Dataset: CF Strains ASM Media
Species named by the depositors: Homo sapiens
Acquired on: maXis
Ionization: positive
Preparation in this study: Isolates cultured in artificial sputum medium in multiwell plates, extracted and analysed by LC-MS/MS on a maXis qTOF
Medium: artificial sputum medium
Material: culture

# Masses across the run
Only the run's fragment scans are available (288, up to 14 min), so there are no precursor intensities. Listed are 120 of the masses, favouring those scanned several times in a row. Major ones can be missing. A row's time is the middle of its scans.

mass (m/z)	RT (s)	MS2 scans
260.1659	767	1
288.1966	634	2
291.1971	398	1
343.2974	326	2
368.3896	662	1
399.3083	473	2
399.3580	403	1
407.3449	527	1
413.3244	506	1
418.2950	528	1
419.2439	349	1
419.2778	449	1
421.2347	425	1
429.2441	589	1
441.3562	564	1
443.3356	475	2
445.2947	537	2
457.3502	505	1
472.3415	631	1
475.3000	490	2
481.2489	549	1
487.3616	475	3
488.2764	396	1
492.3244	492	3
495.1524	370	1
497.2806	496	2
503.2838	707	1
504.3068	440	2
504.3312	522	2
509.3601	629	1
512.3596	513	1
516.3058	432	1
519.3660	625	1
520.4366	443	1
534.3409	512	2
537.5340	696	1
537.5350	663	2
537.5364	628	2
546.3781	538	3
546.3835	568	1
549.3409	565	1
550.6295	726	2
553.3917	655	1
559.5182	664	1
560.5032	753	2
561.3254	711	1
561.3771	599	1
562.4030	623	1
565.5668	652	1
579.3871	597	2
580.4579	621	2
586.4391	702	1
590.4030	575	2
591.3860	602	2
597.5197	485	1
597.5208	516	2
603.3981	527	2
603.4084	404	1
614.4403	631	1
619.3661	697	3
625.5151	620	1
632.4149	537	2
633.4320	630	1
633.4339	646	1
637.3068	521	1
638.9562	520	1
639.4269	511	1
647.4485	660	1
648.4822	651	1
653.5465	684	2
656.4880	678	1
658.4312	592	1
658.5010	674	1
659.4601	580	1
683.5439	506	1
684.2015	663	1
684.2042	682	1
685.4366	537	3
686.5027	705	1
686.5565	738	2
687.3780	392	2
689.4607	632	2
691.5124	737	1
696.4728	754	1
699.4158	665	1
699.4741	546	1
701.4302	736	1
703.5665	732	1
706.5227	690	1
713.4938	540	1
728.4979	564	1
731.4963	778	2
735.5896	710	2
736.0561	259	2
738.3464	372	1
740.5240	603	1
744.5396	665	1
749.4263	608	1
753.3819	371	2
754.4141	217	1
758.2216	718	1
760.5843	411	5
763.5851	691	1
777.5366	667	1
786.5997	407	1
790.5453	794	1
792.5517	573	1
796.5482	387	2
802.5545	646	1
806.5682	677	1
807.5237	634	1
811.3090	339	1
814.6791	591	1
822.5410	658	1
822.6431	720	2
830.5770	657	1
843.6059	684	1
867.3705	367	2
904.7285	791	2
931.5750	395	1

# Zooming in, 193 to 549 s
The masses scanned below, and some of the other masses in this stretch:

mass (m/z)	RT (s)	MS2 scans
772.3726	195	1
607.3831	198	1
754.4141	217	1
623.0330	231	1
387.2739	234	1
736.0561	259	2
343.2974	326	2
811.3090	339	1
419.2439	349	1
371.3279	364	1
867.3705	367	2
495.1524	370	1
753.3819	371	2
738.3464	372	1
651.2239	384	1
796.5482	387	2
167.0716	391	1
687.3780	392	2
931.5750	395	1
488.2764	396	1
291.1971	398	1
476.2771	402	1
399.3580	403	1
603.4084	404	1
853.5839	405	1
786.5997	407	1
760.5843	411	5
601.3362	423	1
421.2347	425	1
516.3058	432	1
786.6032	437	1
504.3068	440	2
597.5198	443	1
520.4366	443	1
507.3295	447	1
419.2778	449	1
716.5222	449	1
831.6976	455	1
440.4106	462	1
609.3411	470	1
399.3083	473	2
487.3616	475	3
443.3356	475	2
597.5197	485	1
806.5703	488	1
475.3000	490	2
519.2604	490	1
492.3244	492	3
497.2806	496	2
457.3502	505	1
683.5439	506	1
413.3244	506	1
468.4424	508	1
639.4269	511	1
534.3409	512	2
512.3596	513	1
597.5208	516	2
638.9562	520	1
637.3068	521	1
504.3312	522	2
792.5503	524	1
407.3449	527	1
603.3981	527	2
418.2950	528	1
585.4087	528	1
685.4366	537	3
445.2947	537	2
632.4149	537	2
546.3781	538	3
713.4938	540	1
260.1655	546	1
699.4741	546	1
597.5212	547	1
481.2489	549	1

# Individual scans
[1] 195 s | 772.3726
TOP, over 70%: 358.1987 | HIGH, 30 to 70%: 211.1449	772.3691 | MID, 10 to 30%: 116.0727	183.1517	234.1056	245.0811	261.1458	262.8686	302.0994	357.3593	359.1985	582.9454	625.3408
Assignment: Likely formula C33H53N7O14 ([M+H]+, ion C33H54N7O14+). This scan alone may not settle the call.
Peak formulas, by exact mass: 211.1449 C11H19N2O2+; 357.3593 C20H45N4O+; 772.3691 C33H54N7O14+ precursor

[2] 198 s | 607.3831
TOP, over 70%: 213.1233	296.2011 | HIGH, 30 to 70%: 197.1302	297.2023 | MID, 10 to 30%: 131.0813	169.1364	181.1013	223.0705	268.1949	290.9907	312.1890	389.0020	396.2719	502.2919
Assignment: Ion formula probably C30H51N6O7+.
Peak formulas, by exact mass: 131.0813 C5H11N2O2+; 181.1013 C14H13+; 213.1233 C10H17N2O3+; 223.0705 C10H11N2O4+; 296.2011 C20H26NO+; 312.1890 C10H26N5O6+; 502.2919 C27H40N3O6+
Ranked candidates for C30H50N6O7 [M+H]+: 0.20 CC(C)C(NC(=O)C1CCCN1)C(=O)NC(C(=O)NC(C(=O)N1CCCC1C(=O)N1CCCC1C(=O)O)C(C)C)C(C)C; 0.80 none of these

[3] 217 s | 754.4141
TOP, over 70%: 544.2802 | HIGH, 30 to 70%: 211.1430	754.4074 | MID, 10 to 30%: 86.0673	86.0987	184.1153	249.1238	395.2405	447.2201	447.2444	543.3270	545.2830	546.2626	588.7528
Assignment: No formula scored well. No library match.

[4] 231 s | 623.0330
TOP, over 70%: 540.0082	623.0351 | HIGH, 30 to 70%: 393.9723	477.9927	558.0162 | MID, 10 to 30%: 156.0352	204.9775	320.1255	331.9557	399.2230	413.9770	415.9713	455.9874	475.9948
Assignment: No formula scored well. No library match.

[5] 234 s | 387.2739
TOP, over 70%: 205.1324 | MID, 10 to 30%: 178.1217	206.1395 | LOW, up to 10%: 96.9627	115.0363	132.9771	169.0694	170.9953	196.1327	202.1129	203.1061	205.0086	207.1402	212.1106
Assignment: Ion formula C20H36N4NaO2+; adduct and structure open.

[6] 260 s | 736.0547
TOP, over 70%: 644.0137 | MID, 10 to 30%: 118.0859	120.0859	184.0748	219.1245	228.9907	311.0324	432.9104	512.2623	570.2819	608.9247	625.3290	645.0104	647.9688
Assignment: Fragments with one fitting formula: 118.0859 C5H12NO2+. No formula scored well. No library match.

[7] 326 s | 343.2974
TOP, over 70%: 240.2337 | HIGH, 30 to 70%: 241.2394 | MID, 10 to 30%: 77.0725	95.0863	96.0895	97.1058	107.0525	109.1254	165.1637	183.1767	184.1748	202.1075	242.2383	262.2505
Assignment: Ion formula probably C19H39N2O3+.

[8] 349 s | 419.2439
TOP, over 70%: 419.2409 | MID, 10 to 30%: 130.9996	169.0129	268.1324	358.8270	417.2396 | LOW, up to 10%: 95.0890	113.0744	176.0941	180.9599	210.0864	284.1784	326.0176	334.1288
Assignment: Ion formula probably C22H36NaO6+. This ion alone may not settle the call.

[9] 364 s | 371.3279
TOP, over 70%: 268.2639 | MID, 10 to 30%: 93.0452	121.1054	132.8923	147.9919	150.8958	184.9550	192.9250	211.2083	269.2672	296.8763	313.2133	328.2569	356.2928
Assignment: Ion formula probably C21H43N2O3+. Some main peaks are unassigned, so the spectrum may be mixed.

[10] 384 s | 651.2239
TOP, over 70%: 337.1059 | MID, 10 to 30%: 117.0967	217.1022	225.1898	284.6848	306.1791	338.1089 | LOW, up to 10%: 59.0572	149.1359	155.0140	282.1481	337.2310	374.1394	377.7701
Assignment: Ion formula C36H36NaO10+; adduct and structure open. This scan alone may not settle the call.
Peak formulas, by exact mass: 217.1022 C17H13+

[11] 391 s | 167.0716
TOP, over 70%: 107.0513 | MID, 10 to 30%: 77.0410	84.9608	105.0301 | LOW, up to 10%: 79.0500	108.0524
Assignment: Ion formula probably C9H11O3+. This scan alone may not settle the call. Some main peaks are unassigned, so the spectrum may be mixed.

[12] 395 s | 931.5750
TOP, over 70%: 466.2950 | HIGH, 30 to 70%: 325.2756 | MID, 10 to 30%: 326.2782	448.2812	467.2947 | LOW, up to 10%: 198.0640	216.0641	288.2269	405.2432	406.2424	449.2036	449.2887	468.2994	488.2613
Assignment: Ion formula probably C44H89N2O14P2+.

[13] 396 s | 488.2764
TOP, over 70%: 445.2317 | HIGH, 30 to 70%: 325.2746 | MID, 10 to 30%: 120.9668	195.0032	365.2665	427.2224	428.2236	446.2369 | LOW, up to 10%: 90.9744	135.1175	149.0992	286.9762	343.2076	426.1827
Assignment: Likely formula C22H44NO7P ([M+Na]+, ion C22H44NNaO7P+). Class: Glycerophospholipids.
Peak formulas, by exact mass: 135.1175 C10H15+; 195.0032 C3H9NaO6P+; 325.2746 C20H37O3+; 365.2665 C20H38NaO4+; 427.2224 C20H37NaO6P+ (loss of C2H7NO); 445.2317 C20H39NaO7P+ (loss of C2H5N)

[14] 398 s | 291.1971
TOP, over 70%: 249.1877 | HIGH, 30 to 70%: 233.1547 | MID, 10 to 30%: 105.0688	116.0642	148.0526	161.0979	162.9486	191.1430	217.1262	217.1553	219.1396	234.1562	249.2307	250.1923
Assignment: Ion formula probably C18H27O3+. This scan alone may not settle the call. Some main peaks are unassigned, so the spectrum may be mixed.

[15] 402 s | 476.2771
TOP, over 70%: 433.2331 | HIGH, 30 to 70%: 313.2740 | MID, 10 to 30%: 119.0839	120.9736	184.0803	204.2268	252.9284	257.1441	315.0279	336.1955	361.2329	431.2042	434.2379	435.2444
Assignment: Tentatively the lipid LPE 16:0 (C21H44NO7P, [M+Na]+).
Peak formulas, by exact mass: 313.2740 C19H37O3+; 336.1955 C15H31NO5P+; 433.2331 C19H39NaO7P+ (loss of C2H5N)

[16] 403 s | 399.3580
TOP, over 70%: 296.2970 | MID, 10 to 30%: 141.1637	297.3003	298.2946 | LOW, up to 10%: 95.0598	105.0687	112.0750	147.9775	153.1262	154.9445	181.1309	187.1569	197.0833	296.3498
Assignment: Ion formula probably C23H47N2O3+.
Peak formulas, by exact mass: 95.0598 C5H7N2+; 105.0687 C8H9+; 112.0750 C6H10NO+; 141.1637 C10H21+; 153.1262 C10H17O+; 296.2970 C19H38NO+
Ranked candidates for C23H46N2O3 [M+H]+: 0.50 pendecamaine, CCCCCCCCCCCCCCCC(=O)NCCC[N+](C)(C)CC(=O)[O-]; 0.50 none of these

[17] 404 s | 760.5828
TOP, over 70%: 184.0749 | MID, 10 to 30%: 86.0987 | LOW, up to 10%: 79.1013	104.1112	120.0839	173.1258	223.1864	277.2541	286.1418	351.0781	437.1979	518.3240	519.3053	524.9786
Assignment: phosphatidylcholine; PC 34:1; C42H82NO8P; [M+H]+. Only the total of carbons and double bonds is known.
Peak formulas, by exact mass: 277.2541 C19H33O+; 518.3240 C26H49NO7P+; 519.3053 C26H48O8P+

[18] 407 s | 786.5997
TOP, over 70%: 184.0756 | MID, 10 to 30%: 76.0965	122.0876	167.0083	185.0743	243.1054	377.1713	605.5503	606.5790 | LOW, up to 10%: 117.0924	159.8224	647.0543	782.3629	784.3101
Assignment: Ion formula probably C44H85NO8P+.
Peak formulas, by exact mass: 117.0924 C6H13O2+; 184.0756 C12H10NO+; 377.1713 C17H30O7P+; 605.5503 C39H73O4+

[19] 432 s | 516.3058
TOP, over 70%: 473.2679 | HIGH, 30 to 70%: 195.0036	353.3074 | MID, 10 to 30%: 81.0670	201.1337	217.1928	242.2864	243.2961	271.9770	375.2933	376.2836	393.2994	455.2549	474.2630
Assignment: Ion formula C24H48NNaO7P+; adduct and structure open.
Peak formulas, by exact mass: 353.3074 C22H41O3+; 393.2994 C22H42NaO4+; 455.2549 C22H41NaO6P+ (loss of C2H7NO); 473.2679 C22H43NaO7P+ (loss of C2H5N); 474.2630 C21H42NNaO7P+ (loss of C3H6)

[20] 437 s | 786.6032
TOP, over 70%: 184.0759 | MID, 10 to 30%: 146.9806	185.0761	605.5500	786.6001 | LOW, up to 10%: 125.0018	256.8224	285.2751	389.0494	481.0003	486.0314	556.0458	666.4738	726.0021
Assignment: Ion formula C44H85NO8P+; adduct and structure open.
Peak formulas, by exact mass: 184.0759 C12H10NO+; 605.5500 C39H73O4+; 786.6001 C44H85NO8P+ precursor

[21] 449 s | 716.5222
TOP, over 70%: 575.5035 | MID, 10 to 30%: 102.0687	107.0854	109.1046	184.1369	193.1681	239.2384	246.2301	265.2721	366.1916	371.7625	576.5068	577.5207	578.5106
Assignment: PE 34:2, C39H74NO8P, [M+H]+; phosphatidylethanolamine by its class-specific fragments.
Peak formulas, by exact mass: 107.0854 C8H11+; 239.2384 C16H31O+; 575.5035 C37H67O4+; 577.5207 C37H69O4+

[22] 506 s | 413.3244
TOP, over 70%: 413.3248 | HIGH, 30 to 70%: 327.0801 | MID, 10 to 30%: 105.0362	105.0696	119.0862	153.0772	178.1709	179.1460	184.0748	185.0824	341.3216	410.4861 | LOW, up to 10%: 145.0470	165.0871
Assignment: Fragments with one fitting formula: 119.0862 C9H11+, 105.0696 C8H9+. No formula scored well. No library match.

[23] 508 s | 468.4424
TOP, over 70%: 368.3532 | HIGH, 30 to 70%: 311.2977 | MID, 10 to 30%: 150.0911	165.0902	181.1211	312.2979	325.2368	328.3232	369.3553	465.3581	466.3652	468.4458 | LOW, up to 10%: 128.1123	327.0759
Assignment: Ion formula probably C29H58NO3+.
Peak formulas, by exact mass: 150.0911 C9H12NO+; 165.0902 C10H13O2+; 181.1211 C11H17O2+; 328.3232 C20H42NO2+; 368.3532 C23H46NO2+; 468.4458 C29H58NO3+ precursor

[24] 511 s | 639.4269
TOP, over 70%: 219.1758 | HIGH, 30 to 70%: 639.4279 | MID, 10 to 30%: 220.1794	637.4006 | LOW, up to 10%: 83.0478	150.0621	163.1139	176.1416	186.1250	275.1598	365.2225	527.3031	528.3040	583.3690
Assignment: Ion formula probably C39H59O7+.
Peak formulas, by exact mass: 219.1758 C15H23O+; 527.3031 C31H43O7+; 639.4279 C39H59O7+ precursor
Ranked candidates: 0.18 CC(C)(C)c1cc(CCC(=O)OCC2(COC(=O)CCc3cc(C(C)(C)C)c(O)c(C(C)(C)C)c3)COC2)cc(C(C)(C)C)c1O as [M+H]+; 0.06 CC(C)(C)c1cc(CCC(=O)OCC(CO)(CO)COC(=O)CCc2cc(C(C)(C)C)c(O)c(C(C)(C)C)c2)cc(C(C)(C)C)c1O as [M+H-H2O]+; 0.76 none of these

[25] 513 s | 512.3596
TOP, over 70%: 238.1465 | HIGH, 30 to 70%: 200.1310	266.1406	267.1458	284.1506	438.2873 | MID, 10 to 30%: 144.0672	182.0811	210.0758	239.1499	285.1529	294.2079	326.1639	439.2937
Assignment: No formula scored well. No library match.

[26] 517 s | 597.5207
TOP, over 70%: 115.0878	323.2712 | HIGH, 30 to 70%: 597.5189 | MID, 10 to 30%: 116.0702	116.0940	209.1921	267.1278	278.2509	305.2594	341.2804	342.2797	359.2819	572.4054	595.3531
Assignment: Ion formula probably C35H69N2O5+. This scan alone may not settle the call.
Peak formulas, by exact mass: 115.0878 C5H11N2O+; 116.0702 C5H10NO2+; 305.2594 C19H33N2O+; 341.2804 C19H37N2O3+; 359.2819 C20H39O5+; 597.5189 C35H69N2O5+ precursor
Ranked candidates for C35H68N2O5 [M+H]+: 0.17 CCCCCCCCCCCCCCCC(=O)OC(CCCCCC)CCCCCCC(=O)NC(CCCN)C(=O)O; 0.83 none of these

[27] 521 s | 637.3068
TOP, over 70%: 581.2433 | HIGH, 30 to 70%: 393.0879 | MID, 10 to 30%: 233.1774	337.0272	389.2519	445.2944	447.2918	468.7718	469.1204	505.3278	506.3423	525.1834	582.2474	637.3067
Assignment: Precursor loses C4H8 to 581.2433. No formula scored well. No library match.

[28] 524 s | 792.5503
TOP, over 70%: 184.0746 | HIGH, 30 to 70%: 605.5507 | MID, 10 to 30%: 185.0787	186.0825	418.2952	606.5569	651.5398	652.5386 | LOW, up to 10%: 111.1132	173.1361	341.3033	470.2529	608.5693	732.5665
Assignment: Ion formula probably C45H79NO8P+.
Peak formulas, by exact mass: 341.3033 C21H41O3+; 418.2952 C25H40NO4+; 605.5507 C39H73O4+; 651.5398 C43H71O4+; 652.5386 C39H75NO4P+

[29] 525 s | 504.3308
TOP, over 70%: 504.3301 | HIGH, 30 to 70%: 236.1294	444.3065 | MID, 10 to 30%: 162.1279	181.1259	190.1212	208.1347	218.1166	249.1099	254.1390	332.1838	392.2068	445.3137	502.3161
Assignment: Ion formula probably C27H47NNaO6+.
Peak formulas, by exact mass: 162.1279 C11H16N+; 208.1347 C12H18NO2+; 236.1294 C13H18NO3+; 249.1099 C12H18NaO4+; 254.1390 C13H20NO4+; 332.1838 C17H27NNaO4+; 392.2068 C19H31NNaO6+; 444.3065 C25H43NNaO4+ (loss of C2H4O2); 504.3301 C27H47NNaO6+ precursor

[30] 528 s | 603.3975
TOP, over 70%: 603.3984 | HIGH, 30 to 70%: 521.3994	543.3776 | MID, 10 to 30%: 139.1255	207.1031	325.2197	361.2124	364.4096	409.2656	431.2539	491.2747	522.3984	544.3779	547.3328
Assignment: Precursor loses C4H8 to 547.3328, C2H4O2 to 543.3776. No formula scored well. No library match.

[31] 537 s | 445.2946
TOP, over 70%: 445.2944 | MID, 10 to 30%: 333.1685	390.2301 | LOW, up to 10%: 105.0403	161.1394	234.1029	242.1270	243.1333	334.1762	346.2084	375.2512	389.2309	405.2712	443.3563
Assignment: Ion formula probably C25H42NaO5+. This ion alone may not settle the call.

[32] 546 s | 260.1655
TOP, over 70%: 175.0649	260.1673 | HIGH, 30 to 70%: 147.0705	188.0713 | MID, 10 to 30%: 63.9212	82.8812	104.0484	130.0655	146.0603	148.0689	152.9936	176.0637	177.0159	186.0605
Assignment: Fragments with one fitting formula: 130.0655 C9H8N+. No formula scored well. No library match.

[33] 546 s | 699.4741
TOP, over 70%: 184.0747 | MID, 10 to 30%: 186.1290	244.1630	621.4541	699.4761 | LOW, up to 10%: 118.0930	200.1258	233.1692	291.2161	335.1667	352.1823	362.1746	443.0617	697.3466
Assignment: Ion formula probably C37H68N2O8P+.
Peak formulas, by exact mass: 186.1290 C13H16N+; 291.2161 C15H31O5+; 621.4541 C33H66O8P+ (loss of C4H2N2); 699.4761 C37H68N2O8P+ precursor

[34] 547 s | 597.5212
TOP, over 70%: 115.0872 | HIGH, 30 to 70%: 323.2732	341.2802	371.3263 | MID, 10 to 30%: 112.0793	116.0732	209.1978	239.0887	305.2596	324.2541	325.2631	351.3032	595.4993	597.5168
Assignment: Ion formula probably C35H69N2O5+.
Peak formulas, by exact mass: 115.0872 C5H11N2O+; 305.2596 C19H33N2O+; 323.2732 C24H35+; 324.2541 C19H34NO3+; 325.2631 C22H33N2+; 341.2802 C19H37N2O3+; 351.3032 C21H39N2O2+; 371.3263 C21H43N2O3+; 597.5168 C35H69N2O5+ precursor
Ranked candidates for C35H68N2O5 [M+H]+: 0.38 CCCCCCCCCCCCCCCC(=O)OC(CCCCCC)CCCCCCC(=O)NC(CCCN)C(=O)O; 0.62 none of these

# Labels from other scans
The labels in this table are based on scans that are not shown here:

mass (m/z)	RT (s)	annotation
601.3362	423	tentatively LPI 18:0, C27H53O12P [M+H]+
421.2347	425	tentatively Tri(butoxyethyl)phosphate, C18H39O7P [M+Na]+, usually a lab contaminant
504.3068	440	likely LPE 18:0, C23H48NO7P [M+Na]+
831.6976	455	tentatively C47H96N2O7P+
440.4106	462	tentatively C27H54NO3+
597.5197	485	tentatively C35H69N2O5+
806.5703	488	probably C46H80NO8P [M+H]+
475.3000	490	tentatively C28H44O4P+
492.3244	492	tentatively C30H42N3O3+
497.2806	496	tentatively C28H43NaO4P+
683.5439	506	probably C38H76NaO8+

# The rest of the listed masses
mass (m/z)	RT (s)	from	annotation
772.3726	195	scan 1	probably C33H53N7O14 [M+H]+
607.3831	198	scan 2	tentatively C30H51N6O7+
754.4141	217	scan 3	no label
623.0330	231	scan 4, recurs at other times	no label (perhaps background, or a peak's tail)
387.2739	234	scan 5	C20H36N4NaO2+
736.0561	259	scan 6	no label
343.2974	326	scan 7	tentatively C19H39N2O3+
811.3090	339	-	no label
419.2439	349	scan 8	tentatively C22H36NaO6+
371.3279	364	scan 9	tentatively C21H43N2O3+ (the spectrum may be mixed)
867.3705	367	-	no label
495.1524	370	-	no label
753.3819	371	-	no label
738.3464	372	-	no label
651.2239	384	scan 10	probably C36H36NaO10+
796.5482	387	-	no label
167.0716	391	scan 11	tentatively C9H11O3+ (the spectrum may be mixed)
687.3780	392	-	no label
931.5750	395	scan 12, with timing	probably [2M+H]+ of the molecule that gives 488.2764 (C22H44NO7P)
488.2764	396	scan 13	probably C22H44NO7P [M+Na]+
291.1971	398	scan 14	tentatively C18H27O3+ (the spectrum may be mixed)
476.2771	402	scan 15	tentatively LPE 16:0, C21H44NO7P [M+Na]+
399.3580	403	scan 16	tentatively C23H47N2O3+
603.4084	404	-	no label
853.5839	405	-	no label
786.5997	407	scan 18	tentatively C44H85NO8P+
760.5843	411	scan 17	PC 34:1, C42H82NO8P [M+H]+
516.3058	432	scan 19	C24H48NNaO7P+
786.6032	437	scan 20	C44H85NO8P+
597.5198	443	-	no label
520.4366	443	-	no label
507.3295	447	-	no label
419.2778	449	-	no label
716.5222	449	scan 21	PE 34:2, C39H74NO8P [M+H]+
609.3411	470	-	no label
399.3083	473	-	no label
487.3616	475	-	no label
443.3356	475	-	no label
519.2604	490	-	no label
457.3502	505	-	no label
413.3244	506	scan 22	no label
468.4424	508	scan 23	tentatively C29H58NO3+
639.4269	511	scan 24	tentatively C39H59O7+
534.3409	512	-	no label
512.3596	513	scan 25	no label
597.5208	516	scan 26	tentatively C35H69N2O5+
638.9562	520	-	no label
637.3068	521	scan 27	no label
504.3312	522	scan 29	tentatively C27H47NNaO6+
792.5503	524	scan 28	tentatively C45H79NO8P+
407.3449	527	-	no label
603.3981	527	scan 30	no label
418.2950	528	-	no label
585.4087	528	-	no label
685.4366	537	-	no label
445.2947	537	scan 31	tentatively C25H42NaO5+
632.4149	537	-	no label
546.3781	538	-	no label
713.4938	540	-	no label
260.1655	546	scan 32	no label
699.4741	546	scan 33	tentatively C37H68N2O8P+
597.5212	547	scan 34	tentatively C35H69N2O5+
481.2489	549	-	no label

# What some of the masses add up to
- At 396 s, 2 masses probably come from one molecule, C22H44NO7P: 488.2764 [M+Na]+ and 931.5750 [2M+H]+.